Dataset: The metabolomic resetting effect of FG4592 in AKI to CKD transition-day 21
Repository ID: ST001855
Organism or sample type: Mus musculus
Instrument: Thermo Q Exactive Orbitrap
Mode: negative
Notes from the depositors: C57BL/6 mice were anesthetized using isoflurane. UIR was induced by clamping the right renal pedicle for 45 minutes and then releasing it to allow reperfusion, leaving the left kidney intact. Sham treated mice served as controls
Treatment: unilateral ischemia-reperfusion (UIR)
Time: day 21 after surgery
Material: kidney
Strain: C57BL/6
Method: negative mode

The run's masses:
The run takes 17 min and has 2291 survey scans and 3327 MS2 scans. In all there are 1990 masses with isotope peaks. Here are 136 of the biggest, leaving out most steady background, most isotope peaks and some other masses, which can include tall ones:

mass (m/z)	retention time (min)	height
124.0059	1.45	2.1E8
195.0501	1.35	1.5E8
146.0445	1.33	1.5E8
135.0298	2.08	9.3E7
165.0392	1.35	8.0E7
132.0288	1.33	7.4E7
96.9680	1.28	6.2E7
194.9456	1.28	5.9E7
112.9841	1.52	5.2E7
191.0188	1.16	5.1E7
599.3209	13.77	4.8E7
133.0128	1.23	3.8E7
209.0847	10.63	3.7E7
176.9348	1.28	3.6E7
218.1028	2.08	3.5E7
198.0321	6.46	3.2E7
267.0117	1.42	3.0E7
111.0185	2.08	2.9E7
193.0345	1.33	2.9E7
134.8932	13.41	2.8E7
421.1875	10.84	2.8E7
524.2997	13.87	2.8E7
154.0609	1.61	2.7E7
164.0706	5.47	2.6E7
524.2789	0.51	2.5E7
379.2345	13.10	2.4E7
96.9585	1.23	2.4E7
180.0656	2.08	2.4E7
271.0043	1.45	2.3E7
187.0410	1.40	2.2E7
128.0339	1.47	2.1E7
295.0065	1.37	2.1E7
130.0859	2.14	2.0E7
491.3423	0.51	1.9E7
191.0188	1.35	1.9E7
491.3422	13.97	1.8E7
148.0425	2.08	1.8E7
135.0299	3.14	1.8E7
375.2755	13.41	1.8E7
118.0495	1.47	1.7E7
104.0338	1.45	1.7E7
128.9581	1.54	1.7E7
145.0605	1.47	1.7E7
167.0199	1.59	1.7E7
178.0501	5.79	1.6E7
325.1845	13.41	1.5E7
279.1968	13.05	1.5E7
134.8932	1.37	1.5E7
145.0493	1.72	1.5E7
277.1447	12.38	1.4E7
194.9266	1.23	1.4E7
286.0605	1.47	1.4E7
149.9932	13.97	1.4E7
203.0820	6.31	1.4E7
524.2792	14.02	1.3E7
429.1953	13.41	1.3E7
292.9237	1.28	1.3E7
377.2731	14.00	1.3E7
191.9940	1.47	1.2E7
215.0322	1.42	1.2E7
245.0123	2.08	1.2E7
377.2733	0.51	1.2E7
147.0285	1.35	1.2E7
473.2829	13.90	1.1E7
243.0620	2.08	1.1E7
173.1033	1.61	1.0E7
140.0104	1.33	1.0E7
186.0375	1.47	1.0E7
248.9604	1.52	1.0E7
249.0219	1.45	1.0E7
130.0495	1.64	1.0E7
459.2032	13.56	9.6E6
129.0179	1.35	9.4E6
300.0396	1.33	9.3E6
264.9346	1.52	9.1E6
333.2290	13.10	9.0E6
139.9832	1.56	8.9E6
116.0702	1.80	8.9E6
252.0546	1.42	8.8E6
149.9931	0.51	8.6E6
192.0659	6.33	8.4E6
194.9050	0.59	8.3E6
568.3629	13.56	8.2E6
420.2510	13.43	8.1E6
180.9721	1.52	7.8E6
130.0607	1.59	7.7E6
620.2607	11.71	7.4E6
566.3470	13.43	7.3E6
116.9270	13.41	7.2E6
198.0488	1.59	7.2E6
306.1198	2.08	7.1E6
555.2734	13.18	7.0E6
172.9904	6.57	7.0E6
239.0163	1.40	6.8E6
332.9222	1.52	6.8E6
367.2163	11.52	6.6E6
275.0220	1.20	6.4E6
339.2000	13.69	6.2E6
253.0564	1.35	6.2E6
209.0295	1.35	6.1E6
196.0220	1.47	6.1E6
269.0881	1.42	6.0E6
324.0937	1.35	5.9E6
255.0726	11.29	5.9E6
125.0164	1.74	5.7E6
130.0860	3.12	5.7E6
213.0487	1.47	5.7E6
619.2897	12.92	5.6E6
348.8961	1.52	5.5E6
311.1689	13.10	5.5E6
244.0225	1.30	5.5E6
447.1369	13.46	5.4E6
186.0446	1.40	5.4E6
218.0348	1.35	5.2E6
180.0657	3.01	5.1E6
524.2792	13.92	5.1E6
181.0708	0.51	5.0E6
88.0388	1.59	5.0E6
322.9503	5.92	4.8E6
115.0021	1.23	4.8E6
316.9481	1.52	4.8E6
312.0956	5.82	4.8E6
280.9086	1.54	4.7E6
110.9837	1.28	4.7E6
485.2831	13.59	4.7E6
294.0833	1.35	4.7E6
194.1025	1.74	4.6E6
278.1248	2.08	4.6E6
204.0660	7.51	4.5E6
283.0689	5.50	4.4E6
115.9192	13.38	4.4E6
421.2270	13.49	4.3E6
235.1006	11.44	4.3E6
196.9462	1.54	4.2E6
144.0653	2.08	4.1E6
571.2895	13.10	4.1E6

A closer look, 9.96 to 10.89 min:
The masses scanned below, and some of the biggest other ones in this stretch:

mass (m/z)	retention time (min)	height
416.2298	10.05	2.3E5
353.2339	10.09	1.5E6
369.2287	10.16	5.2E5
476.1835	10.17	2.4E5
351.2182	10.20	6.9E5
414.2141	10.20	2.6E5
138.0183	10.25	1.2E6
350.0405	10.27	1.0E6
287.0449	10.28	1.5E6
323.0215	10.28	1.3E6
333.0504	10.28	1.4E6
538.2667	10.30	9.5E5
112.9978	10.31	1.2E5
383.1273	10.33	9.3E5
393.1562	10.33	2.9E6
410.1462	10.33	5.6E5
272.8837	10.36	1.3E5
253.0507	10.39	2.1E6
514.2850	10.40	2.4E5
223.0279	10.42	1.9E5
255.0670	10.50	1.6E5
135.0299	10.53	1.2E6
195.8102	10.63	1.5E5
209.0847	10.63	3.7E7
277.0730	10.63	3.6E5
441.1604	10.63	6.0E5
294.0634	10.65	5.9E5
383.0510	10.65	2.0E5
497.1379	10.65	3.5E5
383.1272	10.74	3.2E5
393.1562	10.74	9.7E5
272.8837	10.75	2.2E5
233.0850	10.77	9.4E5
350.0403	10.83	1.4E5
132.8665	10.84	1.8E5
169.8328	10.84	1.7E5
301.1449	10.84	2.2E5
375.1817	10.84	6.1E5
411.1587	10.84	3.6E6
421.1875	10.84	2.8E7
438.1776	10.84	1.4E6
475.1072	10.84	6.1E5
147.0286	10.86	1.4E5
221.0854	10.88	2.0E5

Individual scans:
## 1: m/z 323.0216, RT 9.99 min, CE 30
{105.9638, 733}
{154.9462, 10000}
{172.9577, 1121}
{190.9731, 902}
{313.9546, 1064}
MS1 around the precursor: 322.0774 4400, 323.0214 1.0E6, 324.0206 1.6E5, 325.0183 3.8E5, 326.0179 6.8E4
Reads as inorganic or metal-containing ion. Estimated probability 0.65.

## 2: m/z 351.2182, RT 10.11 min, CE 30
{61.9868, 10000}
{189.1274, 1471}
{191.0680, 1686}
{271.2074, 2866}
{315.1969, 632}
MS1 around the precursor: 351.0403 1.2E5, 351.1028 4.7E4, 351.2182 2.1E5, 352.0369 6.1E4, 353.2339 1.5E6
Best ion formula, uncertain: C20H31O5-. Another ion of the same compound would help confirm this. Much of the strong signal is not assigned to this ion.

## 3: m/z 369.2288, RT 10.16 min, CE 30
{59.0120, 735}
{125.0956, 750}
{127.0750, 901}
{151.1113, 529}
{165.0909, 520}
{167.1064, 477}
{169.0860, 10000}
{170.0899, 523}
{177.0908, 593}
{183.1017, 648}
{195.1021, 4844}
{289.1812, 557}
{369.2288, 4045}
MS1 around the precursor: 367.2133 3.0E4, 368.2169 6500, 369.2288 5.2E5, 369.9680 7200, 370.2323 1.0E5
[M-H]- of TXB2 (C20H34O6); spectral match. C(=CCCCC(=O)O)CC1C(O)CC(O)OC1C=CC(O)CCCCC Regioisomers cannot be ruled out by MS2. (Fatty Acyls).
Annotated peaks: m/z 125.0956 C8H13O- from *C=CC(O)CCCCC | m/z 151.1113 C10H15O- | m/z 167.1064 C10H15O2- | m/z 169.0860 C9H13O3- | m/z 177.0908 C11H13O2- | m/z 195.1021 C11H15O3- | m/z 369.2288 C20H33O6- precursor

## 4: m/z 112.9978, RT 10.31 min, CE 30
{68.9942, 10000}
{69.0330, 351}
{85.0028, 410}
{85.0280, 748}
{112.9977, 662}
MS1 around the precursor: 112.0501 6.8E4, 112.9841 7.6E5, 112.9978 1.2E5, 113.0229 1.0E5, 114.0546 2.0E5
Ion C3HN2O3-, likely [M-H]- of C3H2N2O3; structure open. Much of the strong signal is not assigned to this ion. The spectrum may be mixed.

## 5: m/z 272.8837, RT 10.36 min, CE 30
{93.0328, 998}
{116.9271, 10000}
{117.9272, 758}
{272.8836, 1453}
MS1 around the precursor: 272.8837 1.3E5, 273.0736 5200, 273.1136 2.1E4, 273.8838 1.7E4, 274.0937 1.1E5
Reads as inorganic or metal-containing ion. A better scan would help confirm this. Estimated probability 0.78.

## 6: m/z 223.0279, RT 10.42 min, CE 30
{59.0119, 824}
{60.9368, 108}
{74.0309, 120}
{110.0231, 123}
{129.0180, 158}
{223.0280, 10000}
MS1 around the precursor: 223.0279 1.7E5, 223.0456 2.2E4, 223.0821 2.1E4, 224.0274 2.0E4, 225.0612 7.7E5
Fragments with one fitting formula: 59.0119 C2H3O2-. Formula candidates: C8H7N4O2S- 0.82. If right, neutral C8H8N4O2S, [M-H]-. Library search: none.

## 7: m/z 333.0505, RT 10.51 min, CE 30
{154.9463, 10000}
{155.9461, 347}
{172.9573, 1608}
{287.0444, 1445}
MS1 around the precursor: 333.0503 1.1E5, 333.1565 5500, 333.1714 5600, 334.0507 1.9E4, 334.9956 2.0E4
Reads as inorganic or metal-containing ion. Estimated probability 0.80.

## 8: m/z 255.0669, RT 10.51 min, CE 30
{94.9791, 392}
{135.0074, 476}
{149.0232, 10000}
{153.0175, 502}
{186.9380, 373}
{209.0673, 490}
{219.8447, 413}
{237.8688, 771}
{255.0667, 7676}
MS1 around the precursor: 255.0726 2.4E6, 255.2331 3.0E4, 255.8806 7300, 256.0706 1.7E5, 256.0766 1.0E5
No confident formula. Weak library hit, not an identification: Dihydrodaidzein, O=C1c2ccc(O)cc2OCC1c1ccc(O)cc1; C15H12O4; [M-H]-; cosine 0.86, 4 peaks. The spectrum may be mixed.

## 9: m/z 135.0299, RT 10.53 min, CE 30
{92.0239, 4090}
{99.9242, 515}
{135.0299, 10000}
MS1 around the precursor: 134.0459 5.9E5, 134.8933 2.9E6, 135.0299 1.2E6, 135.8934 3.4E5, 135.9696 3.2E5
Ion formula C5H3N4O-; adduct and structure open. Estimated probability 0.92.
Annotated peaks: m/z 92.0239 C4H2N3- (loss of HNCO) | m/z 135.0299 C5H3N4O- precursor

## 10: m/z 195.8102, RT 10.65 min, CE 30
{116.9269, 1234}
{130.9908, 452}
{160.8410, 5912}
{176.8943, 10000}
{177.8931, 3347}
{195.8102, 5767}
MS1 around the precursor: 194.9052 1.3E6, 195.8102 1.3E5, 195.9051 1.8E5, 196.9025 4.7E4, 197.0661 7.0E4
Reads as inorganic or metal-containing ion. Estimated probability 0.80. The spectrum may be mixed.

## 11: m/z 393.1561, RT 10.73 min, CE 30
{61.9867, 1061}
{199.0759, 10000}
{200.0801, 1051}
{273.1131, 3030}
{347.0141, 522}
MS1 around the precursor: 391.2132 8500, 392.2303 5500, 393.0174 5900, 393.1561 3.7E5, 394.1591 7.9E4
Formula candidates: C21H21N4O4- 0.11. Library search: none.

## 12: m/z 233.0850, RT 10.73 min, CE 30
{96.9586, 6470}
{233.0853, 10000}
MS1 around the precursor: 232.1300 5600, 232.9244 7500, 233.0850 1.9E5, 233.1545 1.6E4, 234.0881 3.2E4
Formula candidates: C10H17O4S- 0.73. If right, neutral C10H18O4S, [M-H]-. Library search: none.

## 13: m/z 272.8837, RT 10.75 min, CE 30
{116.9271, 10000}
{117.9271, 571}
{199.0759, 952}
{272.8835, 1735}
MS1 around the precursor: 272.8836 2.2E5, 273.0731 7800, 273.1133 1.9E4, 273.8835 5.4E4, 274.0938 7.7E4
Reads as inorganic or metal-containing ion. Estimated probability 0.80.

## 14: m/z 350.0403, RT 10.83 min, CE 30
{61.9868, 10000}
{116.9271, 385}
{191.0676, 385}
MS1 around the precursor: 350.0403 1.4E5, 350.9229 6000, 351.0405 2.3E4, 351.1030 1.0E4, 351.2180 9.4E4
Formula candidates: C15H13NO7P- 0.21. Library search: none.

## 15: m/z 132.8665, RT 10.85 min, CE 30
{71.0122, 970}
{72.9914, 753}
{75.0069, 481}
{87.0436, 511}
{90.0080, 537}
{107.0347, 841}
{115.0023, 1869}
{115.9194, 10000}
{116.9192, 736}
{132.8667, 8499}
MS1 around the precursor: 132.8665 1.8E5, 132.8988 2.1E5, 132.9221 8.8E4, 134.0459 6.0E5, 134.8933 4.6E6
No confident formula. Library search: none. The spectrum may be mixed.

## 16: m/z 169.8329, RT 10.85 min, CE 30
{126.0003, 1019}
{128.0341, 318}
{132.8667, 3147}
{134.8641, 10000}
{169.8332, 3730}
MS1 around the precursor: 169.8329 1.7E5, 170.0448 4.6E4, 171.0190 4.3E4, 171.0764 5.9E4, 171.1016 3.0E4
Reads as inorganic or metal-containing ion. Estimated probability 0.80.

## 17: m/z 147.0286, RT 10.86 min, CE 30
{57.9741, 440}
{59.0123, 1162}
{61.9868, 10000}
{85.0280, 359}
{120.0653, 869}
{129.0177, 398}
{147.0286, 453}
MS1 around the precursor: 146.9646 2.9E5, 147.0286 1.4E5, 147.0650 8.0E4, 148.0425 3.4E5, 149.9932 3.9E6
Best ion formula, uncertain: C5H7O5-. A better scan would help confirm this. Much of the strong signal is not assigned to this ion. The spectrum may be mixed.

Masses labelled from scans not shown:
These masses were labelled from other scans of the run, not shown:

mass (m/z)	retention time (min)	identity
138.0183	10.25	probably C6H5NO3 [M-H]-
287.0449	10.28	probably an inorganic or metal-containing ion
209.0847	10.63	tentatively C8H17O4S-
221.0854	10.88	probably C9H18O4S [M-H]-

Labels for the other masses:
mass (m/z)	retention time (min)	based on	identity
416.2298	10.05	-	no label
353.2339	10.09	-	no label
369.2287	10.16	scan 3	putatively TXB2, C20H34O6 [M-H]-
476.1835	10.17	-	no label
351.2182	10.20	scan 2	tentatively C20H31O5- (the spectrum may be mixed)
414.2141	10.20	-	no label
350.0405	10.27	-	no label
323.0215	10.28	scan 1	probably an inorganic or metal-containing ion
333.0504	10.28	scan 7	probably an inorganic or metal-containing ion
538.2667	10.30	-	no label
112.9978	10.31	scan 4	probably C3H2N2O3 [M-H]- (the spectrum may be mixed)
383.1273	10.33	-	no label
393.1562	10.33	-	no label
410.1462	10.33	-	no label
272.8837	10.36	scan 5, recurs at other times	probably an inorganic or metal-containing ion (perhaps background, or a peak's tail)
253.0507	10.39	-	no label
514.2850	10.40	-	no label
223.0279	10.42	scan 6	no label
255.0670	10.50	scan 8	no label
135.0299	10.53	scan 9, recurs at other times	C5H3N4O- (perhaps background, or a peak's tail)
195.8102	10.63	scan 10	probably an inorganic or metal-containing ion
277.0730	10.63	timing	probably [M-H+HCOONa]- of the molecule that gives 209.0847 (tentatively C8H18O4S)
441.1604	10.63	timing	probably [2M+Na-2H]- of the molecule that gives 209.0847 (tentatively C8H18O4S)
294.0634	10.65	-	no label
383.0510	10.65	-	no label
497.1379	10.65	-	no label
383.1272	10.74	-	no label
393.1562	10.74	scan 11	no label
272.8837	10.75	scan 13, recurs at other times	probably an inorganic or metal-containing ion (perhaps background, or a peak's tail)
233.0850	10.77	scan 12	no label
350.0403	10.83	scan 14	no label
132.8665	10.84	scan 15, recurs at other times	no label (perhaps background, or a peak's tail)
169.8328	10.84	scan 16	probably an inorganic or metal-containing ion
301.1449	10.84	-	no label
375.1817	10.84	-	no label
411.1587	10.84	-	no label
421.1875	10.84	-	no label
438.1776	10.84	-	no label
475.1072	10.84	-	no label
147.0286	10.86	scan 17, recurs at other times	tentatively C5H7O5- (the spectrum may be mixed) (perhaps background, or a peak's tail)

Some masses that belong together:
- At 10.63 min, 3 masses probably come from one molecule, C8H18O4S: 209.0847 [M-H]-, 277.0730 [M-H+HCOONa]- and 441.1604 [2M+Na-2H]-.